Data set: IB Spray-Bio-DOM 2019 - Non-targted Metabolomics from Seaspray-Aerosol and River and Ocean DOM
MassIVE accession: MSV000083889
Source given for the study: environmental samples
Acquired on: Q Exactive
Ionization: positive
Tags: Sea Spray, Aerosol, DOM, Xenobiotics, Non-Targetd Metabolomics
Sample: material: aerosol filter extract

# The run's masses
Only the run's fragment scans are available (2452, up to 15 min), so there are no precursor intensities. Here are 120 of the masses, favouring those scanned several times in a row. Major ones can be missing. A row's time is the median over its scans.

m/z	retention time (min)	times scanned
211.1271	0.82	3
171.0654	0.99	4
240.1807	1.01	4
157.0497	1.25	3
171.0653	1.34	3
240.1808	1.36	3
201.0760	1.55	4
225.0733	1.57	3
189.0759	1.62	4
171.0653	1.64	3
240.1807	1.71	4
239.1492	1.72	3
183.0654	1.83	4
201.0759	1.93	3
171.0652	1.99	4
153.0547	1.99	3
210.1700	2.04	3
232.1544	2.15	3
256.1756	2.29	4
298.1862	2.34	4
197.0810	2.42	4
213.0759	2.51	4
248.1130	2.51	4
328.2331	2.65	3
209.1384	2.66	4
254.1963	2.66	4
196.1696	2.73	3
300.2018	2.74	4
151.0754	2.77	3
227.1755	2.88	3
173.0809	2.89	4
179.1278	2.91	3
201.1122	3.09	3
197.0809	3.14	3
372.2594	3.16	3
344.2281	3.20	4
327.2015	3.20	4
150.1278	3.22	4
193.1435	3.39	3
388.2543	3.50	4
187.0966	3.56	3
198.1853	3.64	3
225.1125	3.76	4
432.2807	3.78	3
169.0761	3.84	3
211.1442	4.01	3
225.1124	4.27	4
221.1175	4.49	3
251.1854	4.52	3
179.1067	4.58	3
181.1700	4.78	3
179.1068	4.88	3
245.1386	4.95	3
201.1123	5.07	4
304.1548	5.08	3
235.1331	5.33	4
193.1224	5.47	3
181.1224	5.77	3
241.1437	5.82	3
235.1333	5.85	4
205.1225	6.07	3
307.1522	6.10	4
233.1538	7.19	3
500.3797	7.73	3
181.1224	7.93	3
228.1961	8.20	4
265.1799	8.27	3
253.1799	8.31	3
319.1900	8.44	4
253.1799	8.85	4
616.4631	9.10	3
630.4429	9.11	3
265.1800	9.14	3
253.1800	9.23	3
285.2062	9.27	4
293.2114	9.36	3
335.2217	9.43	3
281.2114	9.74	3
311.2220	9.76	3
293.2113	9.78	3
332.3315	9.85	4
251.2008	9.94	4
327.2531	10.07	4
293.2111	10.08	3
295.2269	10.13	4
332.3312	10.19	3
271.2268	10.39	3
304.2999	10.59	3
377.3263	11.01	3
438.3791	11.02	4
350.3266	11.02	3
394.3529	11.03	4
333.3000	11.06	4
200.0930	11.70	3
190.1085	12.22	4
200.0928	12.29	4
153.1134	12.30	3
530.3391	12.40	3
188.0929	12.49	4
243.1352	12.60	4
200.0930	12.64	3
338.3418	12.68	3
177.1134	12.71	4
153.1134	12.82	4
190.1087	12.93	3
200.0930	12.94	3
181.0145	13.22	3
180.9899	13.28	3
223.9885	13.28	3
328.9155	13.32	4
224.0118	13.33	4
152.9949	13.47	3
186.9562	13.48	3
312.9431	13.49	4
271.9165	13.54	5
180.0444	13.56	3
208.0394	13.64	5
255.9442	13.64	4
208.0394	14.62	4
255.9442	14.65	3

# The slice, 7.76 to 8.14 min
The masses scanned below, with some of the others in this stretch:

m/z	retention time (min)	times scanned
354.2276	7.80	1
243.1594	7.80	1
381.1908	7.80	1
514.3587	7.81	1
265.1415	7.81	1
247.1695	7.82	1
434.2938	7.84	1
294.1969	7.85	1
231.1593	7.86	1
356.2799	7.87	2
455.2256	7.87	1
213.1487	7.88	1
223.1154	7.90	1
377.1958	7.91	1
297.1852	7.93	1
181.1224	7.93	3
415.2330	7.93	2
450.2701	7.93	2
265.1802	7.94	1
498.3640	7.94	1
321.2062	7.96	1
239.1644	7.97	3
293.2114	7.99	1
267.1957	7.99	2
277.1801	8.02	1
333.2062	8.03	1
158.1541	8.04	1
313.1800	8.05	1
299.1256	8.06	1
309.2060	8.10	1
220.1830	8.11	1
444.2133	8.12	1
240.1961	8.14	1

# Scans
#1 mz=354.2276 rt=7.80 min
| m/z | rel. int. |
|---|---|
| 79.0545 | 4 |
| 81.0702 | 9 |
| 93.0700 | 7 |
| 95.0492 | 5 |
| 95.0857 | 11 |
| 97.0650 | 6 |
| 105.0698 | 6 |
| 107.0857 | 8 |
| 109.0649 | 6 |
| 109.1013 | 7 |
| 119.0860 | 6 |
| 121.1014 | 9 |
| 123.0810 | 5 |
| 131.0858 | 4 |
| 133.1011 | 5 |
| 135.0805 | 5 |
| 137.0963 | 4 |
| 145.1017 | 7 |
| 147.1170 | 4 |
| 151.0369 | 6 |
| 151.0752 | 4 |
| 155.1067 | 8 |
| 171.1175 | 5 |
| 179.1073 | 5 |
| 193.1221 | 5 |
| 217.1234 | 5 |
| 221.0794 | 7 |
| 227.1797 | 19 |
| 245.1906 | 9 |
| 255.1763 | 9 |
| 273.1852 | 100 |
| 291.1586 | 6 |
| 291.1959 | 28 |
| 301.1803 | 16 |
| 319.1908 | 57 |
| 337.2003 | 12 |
Likely formula C19H28O5 ([M+NH4]+, ion C19H32NO5+). Estimated probability 0.97.
Fragment ions:
  337.2003 = C19H29O5+ loss of NH3
  319.1908 = C19H27O4+ loss of H2O + NH3
  301.1803 = C19H25O3+ loss of 2 H2O + NH3
  291.1959 = C18H27O3+ loss of CH5NO2
  291.1586 = C17H23O4+
  273.1852 = C18H25O2+
  245.1906 = C17H25O+
  227.1797 = C17H23+
  193.1221 = C12H17O2+
  179.1073 = C11H15O2+
  171.1175 = C13H15+
  155.1067 = C9H15O2+
  151.0752 = C9H11O2+
  147.1170 = C11H15+
  145.1017 = C11H13+
  137.0963 = C9H13O+
  131.0858 = C10H11+
  119.0860 = C9H11+
  109.1013 = C8H13+
  109.0649 = C7H9O+
  107.0857 = C8H11+
  105.0698 = C8H9+
  97.0650 = C6H9O+
  95.0857 = C7H11+
  95.0492 = C6H7O+
  93.0700 = C7H9+
  81.0702 = C6H9+
  79.0545 = C6H7+

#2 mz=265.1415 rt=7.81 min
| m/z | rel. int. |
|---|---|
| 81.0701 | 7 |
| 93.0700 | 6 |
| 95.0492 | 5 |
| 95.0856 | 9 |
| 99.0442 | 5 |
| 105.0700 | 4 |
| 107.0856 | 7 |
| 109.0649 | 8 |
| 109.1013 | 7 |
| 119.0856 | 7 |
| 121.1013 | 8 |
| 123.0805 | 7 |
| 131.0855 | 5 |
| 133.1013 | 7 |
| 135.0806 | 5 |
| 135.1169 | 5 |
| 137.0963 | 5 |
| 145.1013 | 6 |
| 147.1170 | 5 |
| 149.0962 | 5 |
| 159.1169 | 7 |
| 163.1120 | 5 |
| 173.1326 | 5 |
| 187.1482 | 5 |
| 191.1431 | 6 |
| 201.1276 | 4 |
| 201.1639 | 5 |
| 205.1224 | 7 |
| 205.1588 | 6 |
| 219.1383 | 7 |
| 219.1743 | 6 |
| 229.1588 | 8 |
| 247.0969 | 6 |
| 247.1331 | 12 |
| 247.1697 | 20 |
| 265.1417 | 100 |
Best ion formula, uncertain: C13H22NaO4+. Another ion of the same compound would help confirm this. Estimated probability 0.86.
Fragment ions:
  265.1417 = precursor
  205.1224 = C13H17O2+
  191.1431 = C13H19O+
  173.1326 = C13H17+
  163.1120 = C11H15O+
  159.1169 = C12H15+
  149.0962 = C10H13O+
  147.1170 = C11H15+
  145.1013 = C11H13+
  137.0963 = C9H13O+
  135.1169 = C10H15+
  131.0855 = C10H11+
  119.0856 = C9H11+
  109.1013 = C8H13+
  109.0649 = C7H9O+
  107.0856 = C8H11+
  105.0700 = C8H9+
  99.0442 = C5H7O2+
  95.0856 = C7H11+
  95.0492 = C6H7O+
  93.0700 = C7H9+
  81.0701 = C6H9+

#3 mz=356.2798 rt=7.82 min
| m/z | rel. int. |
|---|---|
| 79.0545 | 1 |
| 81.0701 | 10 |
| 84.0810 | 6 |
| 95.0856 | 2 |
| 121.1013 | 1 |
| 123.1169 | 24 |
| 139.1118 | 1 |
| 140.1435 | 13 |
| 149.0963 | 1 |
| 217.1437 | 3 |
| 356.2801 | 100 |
The ion is C20H38NO4+. Estimated probability 1.00. Likely class: Fatty Acyls.
Fragment ions:
  356.2801 = precursor
  217.1437 = C11H21O4+
  140.1435 = C9H18N+
  139.1118 = C9H15O+
  123.1169 = C9H15+
  95.0856 = C7H11+
  84.0810 = C5H10N+
  81.0701 = C6H9+

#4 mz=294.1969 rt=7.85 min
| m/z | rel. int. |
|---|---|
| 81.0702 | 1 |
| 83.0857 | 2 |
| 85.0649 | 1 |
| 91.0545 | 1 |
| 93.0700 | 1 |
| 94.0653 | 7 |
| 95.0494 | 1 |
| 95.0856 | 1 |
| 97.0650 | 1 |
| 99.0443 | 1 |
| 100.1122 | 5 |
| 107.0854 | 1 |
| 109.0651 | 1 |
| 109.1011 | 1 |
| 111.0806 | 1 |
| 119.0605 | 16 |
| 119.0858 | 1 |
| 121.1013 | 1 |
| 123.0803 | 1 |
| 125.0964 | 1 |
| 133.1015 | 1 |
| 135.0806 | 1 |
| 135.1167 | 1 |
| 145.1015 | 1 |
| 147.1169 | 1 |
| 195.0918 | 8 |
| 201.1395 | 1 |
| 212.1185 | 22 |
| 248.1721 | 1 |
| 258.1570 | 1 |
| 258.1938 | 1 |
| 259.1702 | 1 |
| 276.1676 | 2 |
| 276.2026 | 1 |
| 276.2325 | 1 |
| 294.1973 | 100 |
Likely formula C19H23N3 ([M+H]+, ion C19H24N3+). Estimated probability 0.94. Likely class: Benzene and substituted derivatives.
Fragment ions:
  294.1973 = precursor
  212.1185 = C13H14N3+ loss of C6H10
  201.1395 = C13H17N2+ loss of C6H7N
  195.0918 = C13H11N2+ loss of C6H13N
  135.1167 = C10H15+
  119.0858 = C9H11+
  119.0605 = C7H7N2+
  109.1011 = C8H13+
  107.0854 = C8H11+
  100.1122 = C6H14N+
  95.0856 = C7H11+
  94.0653 = C6H8N+
  93.0700 = C7H9+
  83.0857 = C6H11+
  81.0702 = C6H9+
Structure candidates for C19H23N3 [M+H]+, most likely first:
  0.30 2-cyclohexyl-1,3-diphenylguanidine, c1ccc(NC(=NC2CCCCC2)Nc2ccccc2)cc1
  0.70 something else

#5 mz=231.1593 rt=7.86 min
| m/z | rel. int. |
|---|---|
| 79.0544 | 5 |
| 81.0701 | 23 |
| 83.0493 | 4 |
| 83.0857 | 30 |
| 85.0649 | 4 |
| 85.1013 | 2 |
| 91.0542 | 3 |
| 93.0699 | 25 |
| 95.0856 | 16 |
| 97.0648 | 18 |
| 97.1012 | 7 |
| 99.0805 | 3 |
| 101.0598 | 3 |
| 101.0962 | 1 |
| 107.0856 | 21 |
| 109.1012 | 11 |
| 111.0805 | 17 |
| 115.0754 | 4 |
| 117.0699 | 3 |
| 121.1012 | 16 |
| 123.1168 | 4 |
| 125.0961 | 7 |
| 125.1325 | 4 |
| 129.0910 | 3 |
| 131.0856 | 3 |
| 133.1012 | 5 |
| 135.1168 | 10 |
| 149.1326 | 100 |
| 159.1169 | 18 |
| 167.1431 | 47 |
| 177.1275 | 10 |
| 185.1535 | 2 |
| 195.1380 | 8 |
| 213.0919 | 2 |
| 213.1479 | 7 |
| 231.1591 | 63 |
Neutral formula C12H22O4 ([M+H]+); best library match Dodecanedioic acid, SMILES O=C(O)CCCCCCCCCCC(=O)O. Chain, branch and double-bond positions are not determined. Class: Fatty Acyls.
Fragment ions:
  231.1591 = precursor
  213.1479 = C12H21O3+ loss of H2O
  195.1380 = C12H19O2+ loss of 2 H2O
  185.1535 = C11H21O2+ loss of CH2O2
  177.1275 = C12H17O+ loss of 3 H2O
  167.1431 = C11H19O+ loss of CH2O2 + H2O
  159.1169 = C12H15+
  149.1326 = C11H17+
  135.1168 = C10H15+
  131.0856 = C10H11+
  129.0910 = C7H13O2+
  125.1325 = C9H17+
  125.0961 = C8H13O+
  123.1168 = C9H15+
  117.0699 = C9H9+
  115.0754 = C6H11O2+
  111.0805 = C7H11O+
  109.1012 = C8H13+
  107.0856 = C8H11+
  101.0598 = C5H9O2+
  99.0805 = C6H11O+
  97.1012 = C7H13+
  97.0648 = C6H9O+
  95.0856 = C7H11+
  93.0699 = C7H9+
  91.0542 = C7H7+
  85.0649 = C5H9O+
  83.0857 = C6H11+
  83.0493 = C5H7O+
  81.0701 = C6H9+
  79.0544 = C6H7+

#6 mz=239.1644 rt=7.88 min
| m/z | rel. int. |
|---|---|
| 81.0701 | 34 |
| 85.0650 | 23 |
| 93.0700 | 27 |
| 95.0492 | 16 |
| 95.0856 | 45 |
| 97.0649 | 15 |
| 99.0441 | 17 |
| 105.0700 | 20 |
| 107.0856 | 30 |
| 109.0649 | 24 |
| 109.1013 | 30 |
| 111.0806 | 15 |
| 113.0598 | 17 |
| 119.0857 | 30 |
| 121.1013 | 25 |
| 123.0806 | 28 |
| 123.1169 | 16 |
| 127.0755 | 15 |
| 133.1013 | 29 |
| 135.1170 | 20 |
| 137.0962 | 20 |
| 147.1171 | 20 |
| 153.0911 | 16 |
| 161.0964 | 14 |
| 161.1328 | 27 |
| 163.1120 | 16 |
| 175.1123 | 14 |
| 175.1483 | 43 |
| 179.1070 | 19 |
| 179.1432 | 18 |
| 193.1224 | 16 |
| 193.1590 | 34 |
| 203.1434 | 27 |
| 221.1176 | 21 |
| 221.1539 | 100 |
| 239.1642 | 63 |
The ion is C14H23O3+. Estimated probability 0.99.
Fragment ions:
  239.1642 = precursor
  221.1539 = C14H21O2+ loss of H2O
  203.1434 = C14H19O+ loss of 2 H2O
  193.1590 = C13H21O+ loss of CH2O2
  193.1224 = C12H17O2+ loss of C2H6O
  179.1432 = C12H19O+ loss of C2H4O2
  179.1070 = C11H15O2+ loss of C3H8O
  175.1483 = C13H19+ loss of CH2O2 + H2O
  175.1123 = C12H15O+
  163.1120 = C11H15O+ loss of C3H8O2
  161.1328 = C12H17+ loss of C2H6O3
  161.0964 = C11H13O+
  153.0911 = C9H13O2+ loss of C5H10O
  147.1171 = C11H15+ loss of C3H8O3
  137.0962 = C9H13O+
  135.1170 = C10H15+
  127.0755 = C7H11O2+
  123.1169 = C9H15+
  119.0857 = C9H11+
  113.0598 = C6H9O2+
  111.0806 = C7H11O+
  109.1013 = C8H13+
  109.0649 = C7H9O+
  107.0856 = C8H11+
  105.0700 = C8H9+
  99.0441 = C5H7O2+
  97.0649 = C6H9O+
  95.0856 = C7H11+
  95.0492 = C6H7O+
  93.0700 = C7H9+
  85.0650 = C5H9O+
  81.0701 = C6H9+

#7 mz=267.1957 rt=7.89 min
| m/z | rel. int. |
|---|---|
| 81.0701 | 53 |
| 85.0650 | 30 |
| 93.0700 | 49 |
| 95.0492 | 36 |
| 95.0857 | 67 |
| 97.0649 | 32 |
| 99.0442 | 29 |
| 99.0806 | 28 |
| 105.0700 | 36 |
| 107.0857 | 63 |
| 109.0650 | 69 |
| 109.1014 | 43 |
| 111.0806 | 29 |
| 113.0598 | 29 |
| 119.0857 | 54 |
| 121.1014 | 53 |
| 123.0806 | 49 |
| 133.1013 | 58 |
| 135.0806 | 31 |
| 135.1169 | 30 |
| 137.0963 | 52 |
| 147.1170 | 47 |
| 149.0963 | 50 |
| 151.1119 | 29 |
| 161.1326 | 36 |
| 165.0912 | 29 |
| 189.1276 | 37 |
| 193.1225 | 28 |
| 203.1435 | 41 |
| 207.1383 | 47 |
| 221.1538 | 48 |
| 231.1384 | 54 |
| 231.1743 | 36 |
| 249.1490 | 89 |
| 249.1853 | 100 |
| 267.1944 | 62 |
The ion is C16H27O3+. Estimated probability 1.00.
Fragment ions:
  267.1944 = precursor
  249.1853 = C16H25O2+ loss of H2O
  231.1743 = C16H23O+ loss of 2 H2O
  221.1538 = C14H21O2+ loss of C2H6O
  207.1383 = C13H19O2+ loss of C3H8O
  203.1435 = C14H19O+
  193.1225 = C12H17O2+ loss of C4H10O
  189.1276 = C13H17O+
  165.0912 = C10H13O2+
  161.1326 = C12H17+
  151.1119 = C10H15O+
  149.0963 = C10H13O+
  147.1170 = C11H15+
  137.0963 = C9H13O+
  135.1169 = C10H15+
  119.0857 = C9H11+
  113.0598 = C6H9O2+
  111.0806 = C7H11O+
  109.1014 = C8H13+
  109.0650 = C7H9O+
  107.0857 = C8H11+
  105.0700 = C8H9+
  99.0806 = C6H11O+
  99.0442 = C5H7O2+
  97.0649 = C6H9O+
  95.0857 = C7H11+
  95.0492 = C6H7O+
  93.0700 = C7H9+
  85.0650 = C5H9O+
  81.0701 = C6H9+

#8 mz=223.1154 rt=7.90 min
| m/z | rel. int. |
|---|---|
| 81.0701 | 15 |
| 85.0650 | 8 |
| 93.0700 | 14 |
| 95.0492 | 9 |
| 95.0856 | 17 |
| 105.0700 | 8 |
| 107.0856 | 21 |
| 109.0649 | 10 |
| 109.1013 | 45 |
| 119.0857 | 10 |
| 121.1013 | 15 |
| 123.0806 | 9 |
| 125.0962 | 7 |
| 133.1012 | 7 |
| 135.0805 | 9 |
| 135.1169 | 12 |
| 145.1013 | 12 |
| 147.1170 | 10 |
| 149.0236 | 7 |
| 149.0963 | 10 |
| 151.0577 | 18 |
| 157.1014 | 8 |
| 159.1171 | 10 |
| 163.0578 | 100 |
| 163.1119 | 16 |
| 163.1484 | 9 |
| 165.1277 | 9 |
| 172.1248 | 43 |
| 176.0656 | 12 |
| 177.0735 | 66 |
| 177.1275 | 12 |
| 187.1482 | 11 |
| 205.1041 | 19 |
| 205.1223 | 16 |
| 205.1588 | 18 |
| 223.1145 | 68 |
The ion is C13H19OS+. Estimated probability 0.97.
Fragment ions:
  223.1145 = precursor
  205.1041 = C13H17S+ loss of H2O
  177.1275 = C12H17O+ loss of CH2S
  177.0735 = C11H13S+ loss of C2H6O
  176.0656 = C11H12S+•
  172.1248 = C13H16+•
  165.1277 = C11H17O+ loss of C2H2S
  163.1484 = C12H19+ loss of COS
  163.1119 = C11H15O+ loss of C2H4S
  163.0578 = C10H11S+ loss of C3H8O
  159.1171 = C12H15+ loss of CH4OS
  157.1014 = C12H13+
  151.0577 = C9H11S+ loss of C4H8O
  149.0963 = C10H13O+ loss of C3H6S
  147.1170 = C11H15+ loss of C2H4OS
  145.1013 = C11H13+ loss of C2H6OS
  135.1169 = C10H15+ loss of C3H4OS
  125.0962 = C8H13O+ loss of C5H6S
  119.0857 = C9H11+
  109.1013 = C8H13+
  109.0649 = C7H9O+
  107.0856 = C8H11+
  105.0700 = C8H9+
  95.0856 = C7H11+
  95.0492 = C6H7O+
  93.0700 = C7H9+
  85.0650 = C5H9O+
  81.0701 = C6H9+

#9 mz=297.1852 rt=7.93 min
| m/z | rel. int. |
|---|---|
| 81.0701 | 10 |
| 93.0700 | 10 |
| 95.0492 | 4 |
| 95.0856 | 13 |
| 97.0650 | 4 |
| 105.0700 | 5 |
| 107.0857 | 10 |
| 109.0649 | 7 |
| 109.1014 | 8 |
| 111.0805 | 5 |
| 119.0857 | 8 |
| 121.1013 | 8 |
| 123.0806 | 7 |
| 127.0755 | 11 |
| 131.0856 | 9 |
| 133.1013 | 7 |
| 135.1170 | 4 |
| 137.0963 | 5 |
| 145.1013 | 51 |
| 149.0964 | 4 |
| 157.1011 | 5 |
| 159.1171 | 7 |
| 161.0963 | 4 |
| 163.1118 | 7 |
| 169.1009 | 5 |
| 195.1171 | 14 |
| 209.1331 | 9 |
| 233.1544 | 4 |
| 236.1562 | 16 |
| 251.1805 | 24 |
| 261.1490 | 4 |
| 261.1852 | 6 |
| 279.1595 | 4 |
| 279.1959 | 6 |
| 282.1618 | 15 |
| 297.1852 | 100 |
The ion is C20H25O2+. Estimated probability 1.00. Likely class: Prenol lipids.
Fragment ions:
  297.1852 = precursor
  282.1618 = C19H22O2+•
  251.1805 = C19H23+ loss of CH2O2
  236.1562 = C18H20+•
  233.1544 = C15H21O2+ loss of C5H4
  209.1331 = C16H17+ loss of C4H8O2
  195.1171 = C15H15+
  169.1009 = C13H13+
  163.1118 = C11H15O+
  161.0963 = C11H13O+
  159.1171 = C12H15+
  157.1011 = C12H13+
  149.0964 = C10H13O+
  145.1013 = C11H13+
  137.0963 = C9H13O+
  135.1170 = C10H15+
  131.0856 = C10H11+
  127.0755 = C7H11O2+
  119.0857 = C9H11+
  111.0805 = C7H11O+
  109.1014 = C8H13+
  109.0649 = C7H9O+
  107.0857 = C8H11+
  105.0700 = C8H9+
  97.0650 = C6H9O+
  95.0856 = C7H11+
  95.0492 = C6H7O+
  93.0700 = C7H9+
  81.0701 = C6H9+

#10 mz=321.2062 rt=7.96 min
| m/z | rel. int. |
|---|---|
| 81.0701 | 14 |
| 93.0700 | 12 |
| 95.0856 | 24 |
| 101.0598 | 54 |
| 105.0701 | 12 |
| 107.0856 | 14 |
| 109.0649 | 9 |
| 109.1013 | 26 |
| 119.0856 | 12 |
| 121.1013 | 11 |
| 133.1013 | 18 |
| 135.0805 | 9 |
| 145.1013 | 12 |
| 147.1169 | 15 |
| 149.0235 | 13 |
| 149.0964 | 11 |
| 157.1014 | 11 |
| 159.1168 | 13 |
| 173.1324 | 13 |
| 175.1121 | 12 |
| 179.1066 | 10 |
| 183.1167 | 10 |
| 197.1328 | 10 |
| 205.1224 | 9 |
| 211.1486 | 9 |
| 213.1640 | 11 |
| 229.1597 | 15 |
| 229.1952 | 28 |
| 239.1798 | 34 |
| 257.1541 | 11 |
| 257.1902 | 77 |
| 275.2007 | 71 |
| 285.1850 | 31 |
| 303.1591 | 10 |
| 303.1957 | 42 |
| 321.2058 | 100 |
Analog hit: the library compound | C=CC1(C)CC(O)C2(CCC3C(C)(C(=O)O)CCCC3(C)C2=O)C1 | [M+H]+ | delta -14.0157 | -CH2. Formula C19H28O4, [M+H]+. The formula is firmer than the structure.
Fragment ions:
  321.2058 = precursor
  303.1957 = C19H27O3+ loss of H2O
  285.1850 = C19H25O2+ loss of 2 H2O
  275.2007 = C18H27O2+ loss of CH2O2
  257.1902 = C18H25O+ loss of CH2O2 + H2O
  239.1798 = C18H23+
  229.1952 = C17H25+ loss of C2H4O4
  213.1640 = C16H21+
  211.1486 = C16H19+
  205.1224 = C13H17O2+
  179.1066 = C11H15O2+
  173.1324 = C13H17+
  159.1168 = C12H15+
  157.1014 = C12H13+
  149.0964 = C10H13O+
  147.1169 = C11H15+
  145.1013 = C11H13+
  119.0856 = C9H11+
  109.1013 = C8H13+
  109.0649 = C7H9O+
  107.0856 = C8H11+
  105.0701 = C8H9+
  95.0856 = C7H11+
  93.0700 = C7H9+

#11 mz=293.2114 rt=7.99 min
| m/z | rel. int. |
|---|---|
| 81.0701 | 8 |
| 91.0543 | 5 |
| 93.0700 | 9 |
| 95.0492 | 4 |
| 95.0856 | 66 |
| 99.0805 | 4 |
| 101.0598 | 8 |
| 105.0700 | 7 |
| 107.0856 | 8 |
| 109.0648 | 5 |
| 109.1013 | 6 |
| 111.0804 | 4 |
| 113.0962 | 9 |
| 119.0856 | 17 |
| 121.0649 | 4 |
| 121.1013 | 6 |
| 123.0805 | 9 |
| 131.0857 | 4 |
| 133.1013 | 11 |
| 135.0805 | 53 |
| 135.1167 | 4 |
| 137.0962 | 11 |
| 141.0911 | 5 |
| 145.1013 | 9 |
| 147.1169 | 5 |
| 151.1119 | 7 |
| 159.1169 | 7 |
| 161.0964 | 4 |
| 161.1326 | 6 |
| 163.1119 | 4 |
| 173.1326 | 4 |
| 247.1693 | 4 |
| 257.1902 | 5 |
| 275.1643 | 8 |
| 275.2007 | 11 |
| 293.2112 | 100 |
The ion is C18H29O3+. Estimated probability 1.00.
Fragment ions:
  293.2112 = precursor
  275.2007 = C18H27O2+ loss of H2O
  257.1902 = C18H25O+ loss of 2 H2O
  247.1693 = C16H23O2+ loss of C2H6O
  173.1326 = C13H17+
  163.1119 = C11H15O+
  161.1326 = C12H17+
  161.0964 = C11H13O+
  159.1169 = C12H15+
  151.1119 = C10H15O+
  147.1169 = C11H15+
  145.1013 = C11H13+
  141.0911 = C8H13O2+
  137.0962 = C9H13O+
  135.1167 = C10H15+
  131.0857 = C10H11+
  121.0649 = C8H9O+
  119.0856 = C9H11+
  113.0962 = C7H13O+
  111.0804 = C7H11O+
  109.1013 = C8H13+
  109.0648 = C7H9O+
  107.0856 = C8H11+
  105.0700 = C8H9+
  101.0598 = C5H9O2+
  99.0805 = C6H11O+
  95.0856 = C7H11+
  95.0492 = C6H7O+
  93.0700 = C7H9+
  91.0543 = C7H7+
  81.0701 = C6H9+

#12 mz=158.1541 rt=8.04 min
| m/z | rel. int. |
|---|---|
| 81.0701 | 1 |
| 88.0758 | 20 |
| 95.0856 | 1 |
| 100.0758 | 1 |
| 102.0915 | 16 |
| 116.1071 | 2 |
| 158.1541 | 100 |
Likely formula C9H19NO ([M+H]+, ion C9H20NO+). Estimated probability 1.00.
Fragment ions:
  158.1541 = precursor
  116.1071 = C6H14NO+ loss of C3H6
  102.0915 = C5H12NO+ loss of C4H8
  100.0758 = C5H10NO+ loss of C4H10
  95.0856 = C7H11+
  88.0758 = C4H10NO+ loss of C5H10
  81.0701 = C6H9+

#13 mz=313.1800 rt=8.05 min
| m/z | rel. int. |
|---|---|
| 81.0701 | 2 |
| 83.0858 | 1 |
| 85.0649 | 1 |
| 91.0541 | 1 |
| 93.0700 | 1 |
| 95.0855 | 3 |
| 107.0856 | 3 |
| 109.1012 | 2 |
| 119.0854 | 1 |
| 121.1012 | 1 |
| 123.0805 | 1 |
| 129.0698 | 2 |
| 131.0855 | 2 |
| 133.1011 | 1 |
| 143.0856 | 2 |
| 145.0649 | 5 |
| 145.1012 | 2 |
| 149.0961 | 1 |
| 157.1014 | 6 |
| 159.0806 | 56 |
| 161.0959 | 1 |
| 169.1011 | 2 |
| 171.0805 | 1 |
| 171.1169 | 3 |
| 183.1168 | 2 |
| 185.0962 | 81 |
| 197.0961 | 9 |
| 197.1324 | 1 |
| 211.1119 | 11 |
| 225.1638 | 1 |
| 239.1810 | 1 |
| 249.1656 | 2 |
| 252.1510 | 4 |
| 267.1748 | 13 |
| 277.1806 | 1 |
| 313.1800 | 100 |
The ion is C20H25O3+. Estimated probability 1.00. Likely class: Prenol lipids.
Fragment ions:
  313.1800 = precursor
  267.1748 = C19H23O+ loss of CH2O2
  211.1119 = C15H15O+
  197.0961 = C14H13O+
  185.0962 = C13H13O+
  159.0806 = C11H11O+
  157.1014 = C12H13+
  145.0649 = C10H9O+

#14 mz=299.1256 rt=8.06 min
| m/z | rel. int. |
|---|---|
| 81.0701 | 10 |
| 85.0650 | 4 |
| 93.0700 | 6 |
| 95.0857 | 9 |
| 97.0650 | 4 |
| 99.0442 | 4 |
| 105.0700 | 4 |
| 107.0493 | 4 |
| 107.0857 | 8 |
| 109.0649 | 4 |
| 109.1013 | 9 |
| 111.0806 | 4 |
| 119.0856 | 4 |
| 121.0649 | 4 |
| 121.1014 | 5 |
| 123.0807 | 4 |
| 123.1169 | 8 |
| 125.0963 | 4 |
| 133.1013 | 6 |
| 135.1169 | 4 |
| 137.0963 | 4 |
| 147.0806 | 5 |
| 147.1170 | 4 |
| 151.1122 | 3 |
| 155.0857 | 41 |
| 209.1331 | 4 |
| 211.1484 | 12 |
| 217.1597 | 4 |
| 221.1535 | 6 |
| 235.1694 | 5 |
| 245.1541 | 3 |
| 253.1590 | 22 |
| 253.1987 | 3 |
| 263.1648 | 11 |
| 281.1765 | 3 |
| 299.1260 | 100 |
The ion is C16H20NaO4+. Another ion of the same compound would help confirm this. Estimated probability 0.95.
Fragment ions:
  299.1260 = precursor
  155.0857 = C12H11+
  151.1122 = C10H15O+
  147.1170 = C11H15+
  147.0806 = C10H11O+
  137.0963 = C9H13O+
  135.1169 = C10H15+
  125.0963 = C8H13O+
  123.1169 = C9H15+
  121.0649 = C8H9O+
  119.0856 = C9H11+
  111.0806 = C7H11O+
  109.1013 = C8H13+
  109.0649 = C7H9O+
  107.0857 = C8H11+
  107.0493 = C7H7O+
  105.0700 = C8H9+
  99.0442 = C5H7O2+
  97.0650 = C6H9O+
  95.0857 = C7H11+
  93.0700 = C7H9+
  85.0650 = C5H9O+
  81.0701 = C6H9+

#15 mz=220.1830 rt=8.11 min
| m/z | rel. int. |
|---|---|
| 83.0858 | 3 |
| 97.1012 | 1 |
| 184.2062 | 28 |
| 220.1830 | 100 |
Likely formula C12H26ClN ([M+H]+, ion C12H27ClN+). Estimated probability 0.79.
Fragment ions:
  220.1830 = precursor
  184.2062 = C12H26N+ loss of HCl
  97.1012 = C7H13+
  83.0858 = C6H11+
Structure candidates for C12H26ClN [M+H]+, most likely first:
  0.10 2-chlorododecan-1-amine, CCCCCCCCCCC(Cl)CN
  0.90 something else

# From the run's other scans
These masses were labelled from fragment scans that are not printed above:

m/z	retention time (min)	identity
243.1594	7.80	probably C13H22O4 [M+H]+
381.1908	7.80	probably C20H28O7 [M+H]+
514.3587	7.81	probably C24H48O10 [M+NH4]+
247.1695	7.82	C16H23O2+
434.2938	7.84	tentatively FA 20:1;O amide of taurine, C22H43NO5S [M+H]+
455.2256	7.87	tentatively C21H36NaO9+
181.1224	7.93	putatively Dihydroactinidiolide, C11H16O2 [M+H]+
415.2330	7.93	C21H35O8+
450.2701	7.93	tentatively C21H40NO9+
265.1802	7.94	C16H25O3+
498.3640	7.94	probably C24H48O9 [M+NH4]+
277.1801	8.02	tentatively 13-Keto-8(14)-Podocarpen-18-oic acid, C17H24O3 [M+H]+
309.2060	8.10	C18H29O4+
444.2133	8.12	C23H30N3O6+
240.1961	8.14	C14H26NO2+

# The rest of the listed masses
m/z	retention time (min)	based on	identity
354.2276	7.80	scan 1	probably C19H28O5 [M+NH4]+
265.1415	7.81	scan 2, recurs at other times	tentatively C13H22NaO4+ (perhaps background, or a peak's tail)
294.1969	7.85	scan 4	probably C19H23N3 [M+H]+
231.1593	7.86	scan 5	putatively Dodecanedioic acid or an isomer, C12H22O4 [M+H]+
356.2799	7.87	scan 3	C20H38NO4+
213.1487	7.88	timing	probably [M+H-H2O]+ of the molecule that gives 231.1593 (putatively Dodecanedioic acid or an isomer)
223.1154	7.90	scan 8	C13H19OS+
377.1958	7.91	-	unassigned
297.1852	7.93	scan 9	C20H25O2+
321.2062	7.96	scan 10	probably C19H28O4 [M+H]+
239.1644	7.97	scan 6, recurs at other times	C14H23O3+ (perhaps background, or a peak's tail)
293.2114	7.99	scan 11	C18H29O3+
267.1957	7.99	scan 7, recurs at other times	C16H27O3+ (perhaps background, or a peak's tail)
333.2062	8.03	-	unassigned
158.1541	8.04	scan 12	probably C9H19NO [M+H]+
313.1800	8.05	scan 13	C20H25O3+
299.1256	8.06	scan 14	probably C16H20NaO4+
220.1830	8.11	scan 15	probably C12H26ClN [M+H]+

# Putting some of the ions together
- At 7.86 min, 2 masses probably come from one molecule, putatively Dodecanedioic acid or an isomer (C12H22O4): 231.1593 [M+H]+ and 213.1487 [M+H-H2O]+.